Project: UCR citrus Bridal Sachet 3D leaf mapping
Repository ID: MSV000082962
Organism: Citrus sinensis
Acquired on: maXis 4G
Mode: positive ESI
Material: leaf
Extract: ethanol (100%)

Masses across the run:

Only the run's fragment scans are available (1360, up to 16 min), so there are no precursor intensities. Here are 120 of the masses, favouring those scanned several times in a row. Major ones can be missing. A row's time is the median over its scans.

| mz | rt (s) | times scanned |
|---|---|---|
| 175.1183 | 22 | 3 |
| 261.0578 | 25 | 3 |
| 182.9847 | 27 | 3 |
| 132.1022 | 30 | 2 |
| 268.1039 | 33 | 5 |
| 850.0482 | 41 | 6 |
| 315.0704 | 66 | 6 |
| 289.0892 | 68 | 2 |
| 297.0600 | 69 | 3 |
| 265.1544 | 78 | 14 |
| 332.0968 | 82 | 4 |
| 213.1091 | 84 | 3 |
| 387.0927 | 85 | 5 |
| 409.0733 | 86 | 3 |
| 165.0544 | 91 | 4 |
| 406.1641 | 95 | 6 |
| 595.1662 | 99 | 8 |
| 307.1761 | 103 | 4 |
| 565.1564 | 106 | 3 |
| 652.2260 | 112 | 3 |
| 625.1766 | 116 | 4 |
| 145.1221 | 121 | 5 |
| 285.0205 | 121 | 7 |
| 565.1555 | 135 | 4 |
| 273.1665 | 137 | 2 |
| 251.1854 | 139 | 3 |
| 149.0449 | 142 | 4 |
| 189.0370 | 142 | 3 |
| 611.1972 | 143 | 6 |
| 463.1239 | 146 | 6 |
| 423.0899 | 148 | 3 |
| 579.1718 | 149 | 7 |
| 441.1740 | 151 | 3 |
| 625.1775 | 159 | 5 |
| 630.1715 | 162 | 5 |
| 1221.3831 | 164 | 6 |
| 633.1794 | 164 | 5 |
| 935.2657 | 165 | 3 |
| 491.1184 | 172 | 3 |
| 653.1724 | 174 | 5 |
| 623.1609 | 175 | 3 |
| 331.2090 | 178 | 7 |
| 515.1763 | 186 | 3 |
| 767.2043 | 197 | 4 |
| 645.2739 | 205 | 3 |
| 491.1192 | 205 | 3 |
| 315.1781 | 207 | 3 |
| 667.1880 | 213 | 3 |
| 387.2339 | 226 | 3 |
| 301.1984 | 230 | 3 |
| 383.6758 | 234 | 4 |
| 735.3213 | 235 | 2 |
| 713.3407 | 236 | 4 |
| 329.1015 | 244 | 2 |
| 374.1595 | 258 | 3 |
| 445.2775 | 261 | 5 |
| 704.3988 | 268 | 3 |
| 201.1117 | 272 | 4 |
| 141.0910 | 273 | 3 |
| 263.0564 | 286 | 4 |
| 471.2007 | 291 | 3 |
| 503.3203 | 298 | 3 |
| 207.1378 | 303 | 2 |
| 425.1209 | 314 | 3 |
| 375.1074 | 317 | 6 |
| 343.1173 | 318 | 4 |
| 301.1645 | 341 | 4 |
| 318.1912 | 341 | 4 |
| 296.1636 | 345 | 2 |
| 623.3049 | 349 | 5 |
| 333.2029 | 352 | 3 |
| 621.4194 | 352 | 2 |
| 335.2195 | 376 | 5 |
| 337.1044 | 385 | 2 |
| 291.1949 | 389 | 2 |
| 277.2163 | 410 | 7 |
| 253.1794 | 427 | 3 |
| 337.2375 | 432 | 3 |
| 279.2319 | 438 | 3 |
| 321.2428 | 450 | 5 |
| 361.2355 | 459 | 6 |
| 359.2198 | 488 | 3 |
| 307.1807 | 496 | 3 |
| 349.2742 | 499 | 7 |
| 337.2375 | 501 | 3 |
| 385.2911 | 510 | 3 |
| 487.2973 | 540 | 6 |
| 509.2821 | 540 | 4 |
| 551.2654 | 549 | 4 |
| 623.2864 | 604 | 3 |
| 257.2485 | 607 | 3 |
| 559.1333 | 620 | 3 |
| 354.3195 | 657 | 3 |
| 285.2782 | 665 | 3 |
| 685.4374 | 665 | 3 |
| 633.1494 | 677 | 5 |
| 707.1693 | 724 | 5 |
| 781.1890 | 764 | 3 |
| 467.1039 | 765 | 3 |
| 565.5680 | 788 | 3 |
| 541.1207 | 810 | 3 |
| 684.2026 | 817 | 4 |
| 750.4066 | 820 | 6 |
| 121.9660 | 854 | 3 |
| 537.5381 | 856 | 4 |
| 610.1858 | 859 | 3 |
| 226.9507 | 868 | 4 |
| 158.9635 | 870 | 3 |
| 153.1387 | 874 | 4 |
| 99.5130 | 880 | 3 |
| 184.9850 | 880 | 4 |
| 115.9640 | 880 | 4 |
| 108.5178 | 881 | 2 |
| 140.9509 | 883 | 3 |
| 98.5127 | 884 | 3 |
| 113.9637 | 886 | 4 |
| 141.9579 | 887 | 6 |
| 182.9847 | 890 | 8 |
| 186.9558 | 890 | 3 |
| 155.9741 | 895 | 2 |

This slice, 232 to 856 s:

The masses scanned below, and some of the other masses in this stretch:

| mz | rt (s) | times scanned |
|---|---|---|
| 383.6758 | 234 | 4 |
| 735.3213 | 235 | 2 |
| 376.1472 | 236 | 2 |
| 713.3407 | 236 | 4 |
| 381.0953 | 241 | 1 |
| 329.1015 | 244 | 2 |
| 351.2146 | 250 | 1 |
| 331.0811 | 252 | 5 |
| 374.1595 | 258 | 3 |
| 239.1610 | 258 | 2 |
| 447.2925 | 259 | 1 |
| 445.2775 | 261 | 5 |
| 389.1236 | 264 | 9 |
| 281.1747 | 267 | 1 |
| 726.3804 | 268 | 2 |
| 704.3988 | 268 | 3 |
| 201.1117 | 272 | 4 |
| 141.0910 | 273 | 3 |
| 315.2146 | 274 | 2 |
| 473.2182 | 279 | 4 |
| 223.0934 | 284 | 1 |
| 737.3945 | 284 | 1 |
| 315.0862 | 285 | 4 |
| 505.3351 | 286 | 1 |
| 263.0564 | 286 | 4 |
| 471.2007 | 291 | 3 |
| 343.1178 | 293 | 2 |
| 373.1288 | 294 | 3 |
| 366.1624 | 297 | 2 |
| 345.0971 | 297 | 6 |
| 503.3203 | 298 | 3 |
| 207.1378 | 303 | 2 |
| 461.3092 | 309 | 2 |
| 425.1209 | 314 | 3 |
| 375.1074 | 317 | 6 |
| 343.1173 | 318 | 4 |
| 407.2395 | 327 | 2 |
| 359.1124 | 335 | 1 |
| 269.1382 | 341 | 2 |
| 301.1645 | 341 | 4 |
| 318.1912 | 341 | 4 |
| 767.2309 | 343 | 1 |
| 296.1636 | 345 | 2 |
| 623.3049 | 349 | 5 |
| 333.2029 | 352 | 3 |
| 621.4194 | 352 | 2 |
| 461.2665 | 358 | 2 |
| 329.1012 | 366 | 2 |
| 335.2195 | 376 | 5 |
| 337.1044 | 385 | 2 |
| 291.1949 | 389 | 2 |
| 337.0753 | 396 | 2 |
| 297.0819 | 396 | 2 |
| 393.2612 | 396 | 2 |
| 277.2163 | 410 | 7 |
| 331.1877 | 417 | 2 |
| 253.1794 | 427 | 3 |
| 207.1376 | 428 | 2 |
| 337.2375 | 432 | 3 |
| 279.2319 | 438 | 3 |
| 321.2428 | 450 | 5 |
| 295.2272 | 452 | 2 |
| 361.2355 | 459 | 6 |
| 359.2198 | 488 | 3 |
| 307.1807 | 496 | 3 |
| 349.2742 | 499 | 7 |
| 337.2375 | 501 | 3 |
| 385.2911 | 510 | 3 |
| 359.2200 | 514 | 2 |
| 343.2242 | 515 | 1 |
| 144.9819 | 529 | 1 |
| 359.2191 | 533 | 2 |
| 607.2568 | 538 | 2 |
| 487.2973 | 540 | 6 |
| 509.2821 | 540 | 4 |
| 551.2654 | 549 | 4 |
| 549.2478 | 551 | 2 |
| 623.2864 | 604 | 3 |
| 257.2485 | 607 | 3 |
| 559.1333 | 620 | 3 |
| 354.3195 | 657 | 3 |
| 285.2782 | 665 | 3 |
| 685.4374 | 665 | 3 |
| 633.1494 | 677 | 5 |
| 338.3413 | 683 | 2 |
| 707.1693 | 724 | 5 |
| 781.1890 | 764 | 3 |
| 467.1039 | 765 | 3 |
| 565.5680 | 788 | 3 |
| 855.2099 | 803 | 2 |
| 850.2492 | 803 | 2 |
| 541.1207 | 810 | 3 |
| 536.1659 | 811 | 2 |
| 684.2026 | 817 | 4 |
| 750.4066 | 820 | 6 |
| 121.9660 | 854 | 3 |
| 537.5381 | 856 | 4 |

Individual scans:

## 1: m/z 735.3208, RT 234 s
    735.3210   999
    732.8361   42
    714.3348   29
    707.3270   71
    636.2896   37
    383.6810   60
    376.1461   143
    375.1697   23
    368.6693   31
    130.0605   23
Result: Tentatively Citrusin II, CC1NC(=O)C2CCCN2C(=O)CNC(=O)CNC(=O)C(Cc2c[nH]c3ccccc23)NC(=O)C(Cc2ccccc2)NC(=O)C2CCCN2C1=O or a related isomer (C37H44N8O7, [M+Na]+). A better scan would help confirm this.
Assigned peaks:
m/z 735.3210 precursor
m/z 707.3270 C36H44N8NaO6+ (CO lost)
m/z 130.0605 C4H8N3O2+

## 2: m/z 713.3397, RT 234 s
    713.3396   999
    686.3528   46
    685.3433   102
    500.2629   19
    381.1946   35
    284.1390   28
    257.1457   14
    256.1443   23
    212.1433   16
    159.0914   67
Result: Comes out with scan 1, and the two masses fit one molecule, C37H44N8O7, as [M+Na]+ there and [M+H]+ here. The ion is then C37H45N8O7+.
Candidates for C37H44N8O7 [M+H]+, with the chance of each:
CC1NC(=O)CNC(=O)CNC(=O)C(Cc2ccccc2)NC(=O)C(Cc2c[nH]c3ccccc23)NC(=O)C2CCCN2C(=O)C2CCCN2C1=O (in silico): 0.21
not listed: 0.79
Assigned peaks:
m/z 713.3396 precursor
m/z 685.3433 C36H45N8O6+ (CO lost)
m/z 284.1390 C16H18N3O2+
m/z 256.1443 C15H18N3O+
m/z 212.1433 C15H18N+
m/z 159.0914 C10H11N2+

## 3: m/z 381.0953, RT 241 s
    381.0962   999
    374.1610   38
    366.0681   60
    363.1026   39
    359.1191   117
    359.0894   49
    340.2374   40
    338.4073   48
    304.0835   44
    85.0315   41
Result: Best ion formula, uncertain: C19H18NaO7+. A better scan would help confirm this.

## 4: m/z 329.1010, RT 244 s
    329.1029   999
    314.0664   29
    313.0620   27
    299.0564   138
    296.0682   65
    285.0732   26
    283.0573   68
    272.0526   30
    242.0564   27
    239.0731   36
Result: Best ion formula, uncertain: C18H17O6+.
Candidates for C18H16O6 [M+H]+, with the chance of each:
2,6,7,8-tetramethoxyphenanthrene-1,4-dione, COC1=CC(=O)c2c(ccc3c(OC)c(OC)c(OC)cc23)C1=O: 0.08
5-hydroxy-3,6-dimethoxy-2-(2-methoxyphenyl)chromen-4-one, COc1ccccc1-c1oc2ccc(OC)c(O)c2c(=O)c1OC: 0.04
Andrographin, COc1ccccc1-c1cc(=O)c2c(O)cc(OC)c(OC)c2o1: 0.04
not listed: 0.84
Assigned peaks:
m/z 329.1029 precursor
m/z 299.0564 C16H11O6+ (C2H6 lost)
m/z 285.0732 C16H13O5+ (C2H4O lost)
m/z 283.0573 C16H11O5+ (C2H6O lost)

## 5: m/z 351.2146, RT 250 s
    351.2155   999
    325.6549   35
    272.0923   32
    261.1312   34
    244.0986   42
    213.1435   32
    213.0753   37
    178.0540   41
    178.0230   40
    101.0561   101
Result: Best ion formula, uncertain: C20H31O5+. A better scan would help confirm this.

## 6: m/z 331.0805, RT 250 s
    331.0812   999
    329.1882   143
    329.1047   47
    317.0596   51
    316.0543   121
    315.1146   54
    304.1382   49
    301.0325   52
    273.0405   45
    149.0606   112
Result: Best ion formula, uncertain: C17H15O7+.

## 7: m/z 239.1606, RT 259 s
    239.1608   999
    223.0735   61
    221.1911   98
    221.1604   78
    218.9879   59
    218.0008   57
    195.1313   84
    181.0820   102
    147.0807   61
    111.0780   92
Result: Ion formula C12H24NaO3+; adduct and structure open. Another ion of the same compound would help confirm this.

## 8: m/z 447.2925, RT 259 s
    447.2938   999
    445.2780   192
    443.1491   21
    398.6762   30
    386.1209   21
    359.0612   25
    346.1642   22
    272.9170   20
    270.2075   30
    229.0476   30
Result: Best ion formula, uncertain: C21H44NaO8+. Another ion of the same compound would help confirm this.

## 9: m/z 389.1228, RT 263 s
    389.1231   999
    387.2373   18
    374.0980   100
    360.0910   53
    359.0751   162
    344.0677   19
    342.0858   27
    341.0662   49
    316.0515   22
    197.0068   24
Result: C20H21O8+; most likely C20H20O8 as [M+H]+. No structure assigned.
Assigned peaks:
m/z 389.1231 precursor
m/z 359.0751 C18H15O8+ (C2H6 lost)
m/z 341.0662 C18H13O7+
m/z 197.0068 C8H5O6+

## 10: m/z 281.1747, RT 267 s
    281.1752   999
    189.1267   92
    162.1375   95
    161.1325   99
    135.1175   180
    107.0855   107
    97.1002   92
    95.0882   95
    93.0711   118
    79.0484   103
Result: Best ion formula, uncertain: C16H25O4+.
Assigned peaks:
m/z 281.1752 precursor
m/z 189.1267 C13H17O+ (C3H8O3 lost)
m/z 161.1325 C12H17+
m/z 135.1175 C10H15+
m/z 107.0855 C8H11+
m/z 97.1002 C7H13+
m/z 93.0711 C7H9+

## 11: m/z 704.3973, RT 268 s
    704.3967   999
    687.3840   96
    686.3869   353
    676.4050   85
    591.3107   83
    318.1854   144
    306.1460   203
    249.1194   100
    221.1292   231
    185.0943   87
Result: C34H54N7O9+; most likely C34H53N7O9 as [M+H]+. No structure assigned. Likely class: Carboxylic acids and derivatives.
Assigned peaks:
m/z 704.3967 precursor
m/z 686.3869 C34H52N7O8+ (H2O lost)
m/z 676.4050 C33H54N7O8+ (CO lost)
m/z 249.1194 C8H17N4O5+
m/z 221.1292 C12H17N2O2+
m/z 185.0943 C13H13O+

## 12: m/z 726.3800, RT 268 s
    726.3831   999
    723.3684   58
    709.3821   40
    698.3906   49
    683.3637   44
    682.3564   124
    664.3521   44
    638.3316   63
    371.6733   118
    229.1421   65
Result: Appears at about the same time as scan 11, and the two masses fit one molecule, C34H53N7O9, as [M+H]+ there and [M+Na]+ here. The ion is then C34H53N7NaO9+.
Assigned peaks:
m/z 726.3831 precursor
m/z 638.3316 C32H44N7O7+

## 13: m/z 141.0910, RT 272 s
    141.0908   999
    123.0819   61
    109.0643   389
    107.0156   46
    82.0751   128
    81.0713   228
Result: Ion formula C8H13O2+; adduct and structure open. A better scan would help confirm this.

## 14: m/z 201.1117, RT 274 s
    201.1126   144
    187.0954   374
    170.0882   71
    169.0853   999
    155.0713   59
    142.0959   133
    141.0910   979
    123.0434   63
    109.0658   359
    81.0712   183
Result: C10H17O4+; most likely C10H16O4 as [M+H]+. No structure assigned.
Candidates for C10H16O4 [M+H]+, with the chance of each:
dimethyl cyclohexanedicarboxylate, COC(=O)C1CCC(C(=O)OC)CC1: 0.21
dimethyl cyclohexane-1,1-dicarboxylate, COC(=O)C1(C(=O)OC)CCCCC1: 0.08
dimethyl (1R,2R)-cyclohexane-1,2-dicarboxylate, COC(=O)C1CCCCC1C(=O)OC: 0.04
dimethyl 3-methylcyclopentane-1,1-dicarboxylate, COC(=O)C1(C(=O)OC)CCC(C)C1: 0.04
not listed: 0.63
Assigned peaks:
m/z 201.1126 precursor
m/z 187.0954 C9H15O4+ (CH2 lost)
m/z 169.0853 C9H13O3+ (CH4O lost)
m/z 141.0910 C8H13O2+ (C2H4O2 lost)
m/z 123.0434 C7H7O2+
m/z 109.0658 C7H9O+ (C3H8O3 lost)

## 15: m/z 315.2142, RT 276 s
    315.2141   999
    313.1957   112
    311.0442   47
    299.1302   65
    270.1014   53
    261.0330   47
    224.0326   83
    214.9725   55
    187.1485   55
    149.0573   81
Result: Ion formula C15H32NaO5+; adduct and structure open. Another ion of the same compound would help confirm this.

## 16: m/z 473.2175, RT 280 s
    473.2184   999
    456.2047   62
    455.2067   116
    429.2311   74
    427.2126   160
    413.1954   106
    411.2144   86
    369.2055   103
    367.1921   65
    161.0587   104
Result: Best ion formula, uncertain: C26H33O8+.
Candidates for C26H32O8 [M+H]+, with the chance of each:
Chrysogenolide H, COC(=O)C1(C)OC2OC(=O)C3C2C(C)(CC2C(C)=C4CC(=O)OC(C)(C)C4=CCC23C)C1=O: 0.04
Isoobacunoic acid, CC1(C)OC(CC(=O)O)C2(C)C1CC(=O)C1(C)C2CCC2(C)C(c3ccoc3)OC(=O)C3OC321: 0.04
CC1(C)OC2CC(=O)OCC23C1CC(O)C1(C)C3CCC2(C)C(c3ccoc3)OC(=O)C3OC321: 0.04
not listed: 0.88
Assigned peaks:
m/z 473.2184 precursor
m/z 455.2067 C26H31O7+ (H2O lost)
m/z 427.2126 C25H31O6+ (CH2O2 lost)
m/z 413.1954 C24H29O6+ (C2H4O2 lost)
m/z 411.2144 C25H31O5+ (CH2O3 lost)
m/z 369.2055 C23H29O4+
m/z 367.1921 C23H27O4+
m/z 161.0587 C10H9O2+

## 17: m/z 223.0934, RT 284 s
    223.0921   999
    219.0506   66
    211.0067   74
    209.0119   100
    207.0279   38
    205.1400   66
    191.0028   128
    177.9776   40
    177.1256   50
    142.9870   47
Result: Reads as siloxane background ion. A better scan would help confirm this.

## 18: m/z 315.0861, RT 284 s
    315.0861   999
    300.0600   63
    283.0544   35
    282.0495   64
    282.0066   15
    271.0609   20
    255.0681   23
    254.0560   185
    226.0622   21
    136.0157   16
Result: C17H15O6+; most likely C17H14O6 as [M+H]+. No structure assigned.
Assigned peaks:
m/z 315.0861 precursor
m/z 271.0609 C15H11O5+ (C2H4O lost)

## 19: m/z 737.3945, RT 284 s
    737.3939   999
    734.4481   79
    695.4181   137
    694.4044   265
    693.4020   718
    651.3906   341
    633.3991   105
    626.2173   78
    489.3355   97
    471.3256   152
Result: Best ion formula, uncertain: C43H53N4O7+. A better scan would help confirm this.
Assigned peaks:
m/z 737.3939 precursor
m/z 693.4020 C42H53N4O5+ (CO2 lost)
m/z 651.3906 C40H51N4O4+ (C3H2O3 lost)
m/z 489.3355 C33H45O3+

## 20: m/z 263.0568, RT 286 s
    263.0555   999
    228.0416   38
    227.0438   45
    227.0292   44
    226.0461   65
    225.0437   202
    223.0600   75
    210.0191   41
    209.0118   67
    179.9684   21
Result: Reads as siloxane background ion. A better scan would help confirm this.

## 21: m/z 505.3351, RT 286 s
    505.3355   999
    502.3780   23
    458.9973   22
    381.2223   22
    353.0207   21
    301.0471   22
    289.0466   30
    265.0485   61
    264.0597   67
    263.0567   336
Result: Best ion formula, uncertain: C24H50NaO9+. Another ion of the same compound would help confirm this.

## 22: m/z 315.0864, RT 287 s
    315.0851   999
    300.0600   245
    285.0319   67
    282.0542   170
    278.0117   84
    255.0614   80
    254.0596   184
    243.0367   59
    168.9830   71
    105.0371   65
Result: Ion formula C17H15O6+; adduct and structure open.

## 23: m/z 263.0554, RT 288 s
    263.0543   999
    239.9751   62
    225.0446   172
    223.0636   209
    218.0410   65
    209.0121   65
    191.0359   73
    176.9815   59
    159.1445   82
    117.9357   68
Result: Reads as siloxane background ion. A better scan would help confirm this.

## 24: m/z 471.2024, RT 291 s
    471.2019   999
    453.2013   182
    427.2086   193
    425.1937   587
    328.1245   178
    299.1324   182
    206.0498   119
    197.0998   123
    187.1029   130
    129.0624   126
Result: Ion formula C26H31O8+; adduct and structure open. A better scan would help confirm this.

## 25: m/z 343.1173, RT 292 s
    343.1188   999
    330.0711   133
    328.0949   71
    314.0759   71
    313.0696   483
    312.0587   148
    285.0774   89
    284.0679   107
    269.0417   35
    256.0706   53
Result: Likely 6-Demethoxytangeretin, COc1ccc(-c2cc(=O)c3c(OC)cc(OC)c(OC)c3o2)cc1 or a close isomer (C19H18O6, [M+H]+).
Candidates for C19H18O6 [M+H]+, with the chance of each:
6-Demethoxytangeretin, COc1ccc(-c2cc(=O)c3c(OC)cc(OC)c(OC)c3o2)cc1: 0.23
Scutellarein tetramethyl ether, COc1ccc(-c2cc(=O)c3c(OC)c(OC)c(OC)cc3o2)cc1: 0.11
COc1ccc(-c2coc3c(OC)c(OC)cc(OC)c3c2=O)cc1: 0.04
not listed: 0.62
Assigned peaks:
m/z 343.1188 precursor
m/z 313.0696 C17H13O6+ (C2H6 lost)
m/z 285.0774 C16H13O5+ (C3H6O lost)
m/z 269.0417 C15H9O5+ (C4H10O lost)

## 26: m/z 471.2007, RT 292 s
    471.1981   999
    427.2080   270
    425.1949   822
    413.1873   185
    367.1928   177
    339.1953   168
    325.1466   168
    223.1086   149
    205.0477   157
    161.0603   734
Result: [M+H]+ of C26H30O8, probably Limonin, CC1(C)OC2CC(=O)OCC23C1CC(=O)C1(C)C3CCC2(C)C(c3ccoc3)OC(=O)C3OC321.
Candidates for C26H30O8 [M+H]+, with the chance of each:
Limonin, CC1(C)OC2CC(=O)OCC23C1CC(=O)C1(C)C3CCC2(C)C(c3ccoc3)OC(=O)C3OC321: 0.78
CC1(C)OC2CC(=O)OCC23C1C(=O)CC1(C)C3CCC2(C)C(c3ccoc3)OC(=O)C3OC321: 0.04
CC1(C)OC2CC(=O)OCC23C1CC(=O)C1(C)C3CCC2(C)C(c3ccco3)OC(=O)C3OC321: 0.03
CC1(C)OC2CCC(=O)OC23C1CC(=O)C1(C)C3CCC2(C)C(c3ccoc3)OC(=O)C3OC321: 0.03
not listed: 0.12
Assigned peaks:
m/z 471.1981 precursor
m/z 427.2080 C25H31O6+ (CO2 lost)
m/z 425.1949 C25H29O6+ (CH2O2 lost)
m/z 339.1953 C22H27O3+
m/z 205.0477 C11H9O4+
m/z 161.0603 C10H9O2+

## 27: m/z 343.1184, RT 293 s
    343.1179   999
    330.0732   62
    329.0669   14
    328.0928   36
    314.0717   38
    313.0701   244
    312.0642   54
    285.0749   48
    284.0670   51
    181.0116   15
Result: Likely 6-Demethoxytangeretin, COc1ccc(-c2cc(=O)c3c(OC)cc(OC)c(OC)c3o2)cc1 or a close isomer (C19H18O6, [M+H]+).
Candidates for C19H18O6 [M+H]+, with the chance of each:
6-Demethoxytangeretin, COc1ccc(-c2cc(=O)c3c(OC)cc(OC)c(OC)c3o2)cc1: 0.23
Scutellarein tetramethyl ether, COc1ccc(-c2cc(=O)c3c(OC)c(OC)c(OC)cc3o2)cc1: 0.11
COc1ccc(-c2coc3c(OC)c(OC)cc(OC)c3c2=O)cc1: 0.04
not listed: 0.62
Assigned peaks:
m/z 343.1179 precursor
m/z 313.0701 C17H13O6+ (C2H6 lost)
m/z 285.0749 C16H13O5+ (C3H6O lost)
m/z 181.0116 C8H5O5+

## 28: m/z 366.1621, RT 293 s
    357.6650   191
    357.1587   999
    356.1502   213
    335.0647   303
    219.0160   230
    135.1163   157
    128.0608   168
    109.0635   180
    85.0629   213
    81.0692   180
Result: No formula scored well. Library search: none.

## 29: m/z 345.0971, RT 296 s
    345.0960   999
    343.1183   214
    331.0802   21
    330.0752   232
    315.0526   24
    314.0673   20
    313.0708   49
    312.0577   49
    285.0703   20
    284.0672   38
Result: C18H17O7+; most likely C18H16O7 as [M+H]+. No structure assigned. A better scan would help confirm this.
Candidates for C18H16O7 [M+H]+, with the chance of each:
Cirsilineol, COc1cc(-c2cc(=O)c3c(O)c(OC)c(OC)cc3o2)ccc1O: 0.09
Robinetin trimethyl ether, COc1cc(-c2oc3cc(O)ccc3c(=O)c2O)cc(OC)c1OC: 0.03
Tanetin, COc1ccc(-c2oc3cc(OC)c(O)c(O)c3c(=O)c2OC)cc1: 0.03
not listed: 0.85
Assigned peaks:
m/z 345.0960 precursor
m/z 313.0708 C17H13O6+ (CH4O lost)

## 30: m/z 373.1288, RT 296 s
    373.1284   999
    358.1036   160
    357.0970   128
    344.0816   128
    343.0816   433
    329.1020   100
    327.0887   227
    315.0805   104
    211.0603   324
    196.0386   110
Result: C20H21O7+; most likely C20H20O7 as [M+H]+. No structure assigned.

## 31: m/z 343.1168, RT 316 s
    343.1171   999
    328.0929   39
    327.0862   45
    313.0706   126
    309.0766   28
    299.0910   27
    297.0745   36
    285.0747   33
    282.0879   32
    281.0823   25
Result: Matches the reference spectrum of Scutellarein tetramethyl ether. Formula C19H18O6, ion [M+H]+, structure COc1ccc(-c2cc(=O)c3c(OC)c(OC)c(OC)cc3o2)cc1. Alternative with the same formula: 7,3',4',5'-tetramethoxyflavone (COc1ccc2c(=O)cc(-c3cc(OC)c(OC)c(OC)c3)oc2c1).
Assigned peaks:
m/z 343.1171 precursor
m/z 327.0862 C18H15O6+ (CH4 lost)
m/z 313.0706 C17H13O6+ (C2H6 lost)
m/z 309.0766 C18H13O5+
m/z 299.0910 C17H15O5+ (C2H4O lost)
m/z 297.0745 C17H13O5+ (C2H6O lost)
m/z 285.0747 C16H13O5+ (C3H6O lost)
m/z 281.0823 C17H13O4+ (C2H6O2 lost)

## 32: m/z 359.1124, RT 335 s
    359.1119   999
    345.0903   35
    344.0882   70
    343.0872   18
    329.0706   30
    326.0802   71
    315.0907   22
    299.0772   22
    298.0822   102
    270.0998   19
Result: C19H19O7+; most likely C19H18O7 as [M+H]+. No structure assigned. Likely class: Flavonoids.
Candidates for C19H18O7 [M+H]+, with the chance of each:
COc1cc(OC)c2c(=O)c(O)c(-c3ccc(OC)c(OC)c3)oc2c1: 0.19
not listed: 0.81

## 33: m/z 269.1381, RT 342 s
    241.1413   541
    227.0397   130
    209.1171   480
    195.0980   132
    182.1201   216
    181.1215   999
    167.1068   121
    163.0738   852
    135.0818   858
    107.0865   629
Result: Ion formula C14H21O5+; adduct and structure open.
Assigned peaks:
m/z 241.1413 C13H21O4+ (CO lost)
m/z 209.1171 C12H17O3+ (C2H4O2 lost)
m/z 181.1215 C11H17O2+ (C3H4O3 lost)
m/z 167.1068 C10H15O2+
m/z 163.0738 C10H11O2+
m/z 107.0865 C8H11+

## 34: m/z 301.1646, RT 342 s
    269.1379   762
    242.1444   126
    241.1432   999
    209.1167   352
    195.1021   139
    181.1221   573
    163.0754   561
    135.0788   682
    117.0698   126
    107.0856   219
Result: C15H25O6+; most likely C15H24O6 as [M+H]+. No structure assigned.
Assigned peaks:
m/z 269.1379 C14H21O5+ (CH4O lost)
m/z 241.1432 C13H21O4+ (C2H4O2 lost)
m/z 209.1167 C12H17O3+ (C3H8O3 lost)
m/z 195.1021 C11H15O3+
m/z 181.1221 C11H17O2+
m/z 163.0754 C10H11O2+
m/z 135.0788 C9H11O+
m/z 117.0698 C9H9+
m/z 107.0856 C8H11+

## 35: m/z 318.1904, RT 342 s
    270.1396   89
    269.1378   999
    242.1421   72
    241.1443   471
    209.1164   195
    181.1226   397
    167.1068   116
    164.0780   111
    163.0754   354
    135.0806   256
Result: Comes out with scan 34, and together they fit one molecule, C15H24O6, as [M+H]+ there and [M+NH4]+ here. That would make the ion C15H28NO6+.
Assigned peaks:
m/z 269.1378 C14H21O5+
m/z 241.1443 C13H21O4+ (C2H7NO2 lost)
m/z 209.1164 C12H17O3+
m/z 181.1226 C11H17O2+
m/z 167.1068 C10H15O2+
m/z 163.0754 C10H11O2+
m/z 135.0806 C9H11O+

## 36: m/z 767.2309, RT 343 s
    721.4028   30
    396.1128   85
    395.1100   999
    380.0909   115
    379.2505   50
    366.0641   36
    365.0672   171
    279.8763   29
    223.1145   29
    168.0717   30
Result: Ion formula C40H40NaO14+; adduct and structure open.

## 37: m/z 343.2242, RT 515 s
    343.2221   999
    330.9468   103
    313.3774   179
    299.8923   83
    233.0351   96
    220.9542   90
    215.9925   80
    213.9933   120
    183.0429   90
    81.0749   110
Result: Best ion formula, uncertain: C20H32NaO3+. Another ion of the same compound would help confirm this.

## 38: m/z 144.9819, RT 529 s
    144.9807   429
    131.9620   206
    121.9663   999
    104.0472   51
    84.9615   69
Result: Reads as inorganic or metal-containing ion. A better scan would help confirm this.

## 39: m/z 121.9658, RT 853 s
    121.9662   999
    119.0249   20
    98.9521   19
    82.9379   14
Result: Reads as inorganic or metal-containing ion. A better scan would help confirm this.

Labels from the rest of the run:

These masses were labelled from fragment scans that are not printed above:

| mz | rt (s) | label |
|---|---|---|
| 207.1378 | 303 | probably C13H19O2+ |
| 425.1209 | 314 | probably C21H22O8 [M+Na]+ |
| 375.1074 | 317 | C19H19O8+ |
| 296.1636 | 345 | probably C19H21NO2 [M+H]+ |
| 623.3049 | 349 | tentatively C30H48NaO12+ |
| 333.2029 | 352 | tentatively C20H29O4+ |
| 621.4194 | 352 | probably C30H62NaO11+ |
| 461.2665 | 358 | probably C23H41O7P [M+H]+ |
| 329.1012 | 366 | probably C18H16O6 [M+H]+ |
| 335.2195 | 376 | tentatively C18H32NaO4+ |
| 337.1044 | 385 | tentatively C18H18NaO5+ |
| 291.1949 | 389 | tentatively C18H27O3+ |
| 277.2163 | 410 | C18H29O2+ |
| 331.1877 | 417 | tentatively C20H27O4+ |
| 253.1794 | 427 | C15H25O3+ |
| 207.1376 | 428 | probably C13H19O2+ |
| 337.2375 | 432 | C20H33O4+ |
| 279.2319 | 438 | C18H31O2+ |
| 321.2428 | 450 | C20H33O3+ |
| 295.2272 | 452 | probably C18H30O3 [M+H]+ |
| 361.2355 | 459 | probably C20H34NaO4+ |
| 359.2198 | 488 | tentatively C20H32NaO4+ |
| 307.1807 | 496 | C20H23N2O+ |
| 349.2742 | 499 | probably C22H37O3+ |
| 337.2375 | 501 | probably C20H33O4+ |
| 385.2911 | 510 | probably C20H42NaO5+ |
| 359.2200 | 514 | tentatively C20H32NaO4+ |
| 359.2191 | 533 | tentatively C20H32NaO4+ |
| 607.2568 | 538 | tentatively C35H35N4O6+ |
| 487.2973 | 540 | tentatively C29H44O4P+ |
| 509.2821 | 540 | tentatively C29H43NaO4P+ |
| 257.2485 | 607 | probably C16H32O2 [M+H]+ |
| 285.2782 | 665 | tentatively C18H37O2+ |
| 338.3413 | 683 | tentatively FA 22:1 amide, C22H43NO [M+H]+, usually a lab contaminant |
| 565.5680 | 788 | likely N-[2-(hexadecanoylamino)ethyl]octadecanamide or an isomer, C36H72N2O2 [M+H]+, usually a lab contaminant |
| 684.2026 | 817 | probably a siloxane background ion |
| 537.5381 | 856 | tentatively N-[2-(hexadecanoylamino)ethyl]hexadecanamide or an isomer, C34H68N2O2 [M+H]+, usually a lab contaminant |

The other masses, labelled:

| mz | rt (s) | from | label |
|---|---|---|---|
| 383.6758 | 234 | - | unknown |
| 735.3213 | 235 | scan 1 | tentatively Citrusin II or an isomer, C37H44N8O7 [M+Na]+ |
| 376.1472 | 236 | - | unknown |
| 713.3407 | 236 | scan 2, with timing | probably [M+H]+ of the molecule that gives 735.3213 (tentatively Citrusin II or an isomer) |
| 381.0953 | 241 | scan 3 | tentatively C19H18NaO7+ |
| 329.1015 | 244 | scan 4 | tentatively C18H17O6+ |
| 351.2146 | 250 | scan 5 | tentatively C20H31O5+ |
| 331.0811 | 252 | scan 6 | tentatively C17H15O7+ |
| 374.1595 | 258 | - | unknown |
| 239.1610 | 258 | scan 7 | probably C12H24NaO3+ |
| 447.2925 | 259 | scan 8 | tentatively C21H44NaO8+ |
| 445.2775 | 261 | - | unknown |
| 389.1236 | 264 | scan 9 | probably C20H20O8 [M+H]+ |
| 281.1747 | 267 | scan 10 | tentatively C16H25O4+ |
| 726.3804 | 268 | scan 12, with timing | probably [M+Na]+ of the molecule that gives 704.3988 (C34H53N7O9) |
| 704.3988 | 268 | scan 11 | probably C34H53N7O9 [M+H]+ |
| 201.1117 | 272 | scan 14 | probably C10H16O4 [M+H]+ |
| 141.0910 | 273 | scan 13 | probably C8H13O2+ |
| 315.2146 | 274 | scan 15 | probably C15H32NaO5+ |
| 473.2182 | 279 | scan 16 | tentatively C26H33O8+ |
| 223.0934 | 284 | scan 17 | probably a siloxane background ion |
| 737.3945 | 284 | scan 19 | tentatively C43H53N4O7+ |
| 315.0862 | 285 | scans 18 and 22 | probably C17H14O6 [M+H]+ |
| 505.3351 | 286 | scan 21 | tentatively C24H50NaO9+ |
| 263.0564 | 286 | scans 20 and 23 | probably a siloxane background ion |
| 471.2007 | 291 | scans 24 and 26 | likely Limonin, C26H30O8 [M+H]+ |
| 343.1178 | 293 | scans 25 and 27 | likely 6-Demethoxytangeretin or an isomer, C19H18O6 [M+H]+ |
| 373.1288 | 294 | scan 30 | probably C20H20O7 [M+H]+ |
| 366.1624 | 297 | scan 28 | unknown |
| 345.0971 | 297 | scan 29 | probably C18H16O7 [M+H]+ |
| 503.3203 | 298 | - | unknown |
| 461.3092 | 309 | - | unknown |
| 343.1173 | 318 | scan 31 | putatively Scutellarein tetramethyl ether or an isomer, C19H18O6 [M+H]+ |
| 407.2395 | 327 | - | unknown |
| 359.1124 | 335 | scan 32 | probably C19H18O7 [M+H]+ |
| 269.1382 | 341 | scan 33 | C14H21O5+ |
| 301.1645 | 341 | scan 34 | probably C15H24O6 [M+H]+ |
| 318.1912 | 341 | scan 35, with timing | probably [M+NH4]+ of the molecule that gives 301.1645 (C15H24O6) |
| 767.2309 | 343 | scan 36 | C40H40NaO14+ |
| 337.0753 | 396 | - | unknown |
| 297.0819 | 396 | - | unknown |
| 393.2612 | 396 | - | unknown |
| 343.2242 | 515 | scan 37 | tentatively C20H32NaO3+ |
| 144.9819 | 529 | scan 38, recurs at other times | probably an inorganic or metal-containing ion (perhaps background, or a peak's tail) |
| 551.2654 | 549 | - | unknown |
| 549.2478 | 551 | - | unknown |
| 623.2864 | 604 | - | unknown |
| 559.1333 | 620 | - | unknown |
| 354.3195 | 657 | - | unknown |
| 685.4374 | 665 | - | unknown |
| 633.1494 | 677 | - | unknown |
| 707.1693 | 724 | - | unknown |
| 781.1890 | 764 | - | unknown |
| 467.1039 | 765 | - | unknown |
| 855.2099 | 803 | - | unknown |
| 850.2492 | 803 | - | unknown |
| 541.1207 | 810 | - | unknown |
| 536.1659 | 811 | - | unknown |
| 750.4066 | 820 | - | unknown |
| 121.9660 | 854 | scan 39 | probably an inorganic or metal-containing ion |

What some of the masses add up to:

- At 235 s, 2 masses probably come from one molecule, tentatively Citrusin II or an isomer (C37H44N8O7): 735.3213 [M+Na]+ and 713.3407 [M+H]+.
- At 268 s, 2 masses probably come from one molecule, C34H53N7O9: 704.3988 [M+H]+ and 726.3804 [M+Na]+.
- At 341 s, 2 masses probably come from one molecule, C15H24O6: 301.1645 [M+H]+ and 318.1912 [M+NH4]+.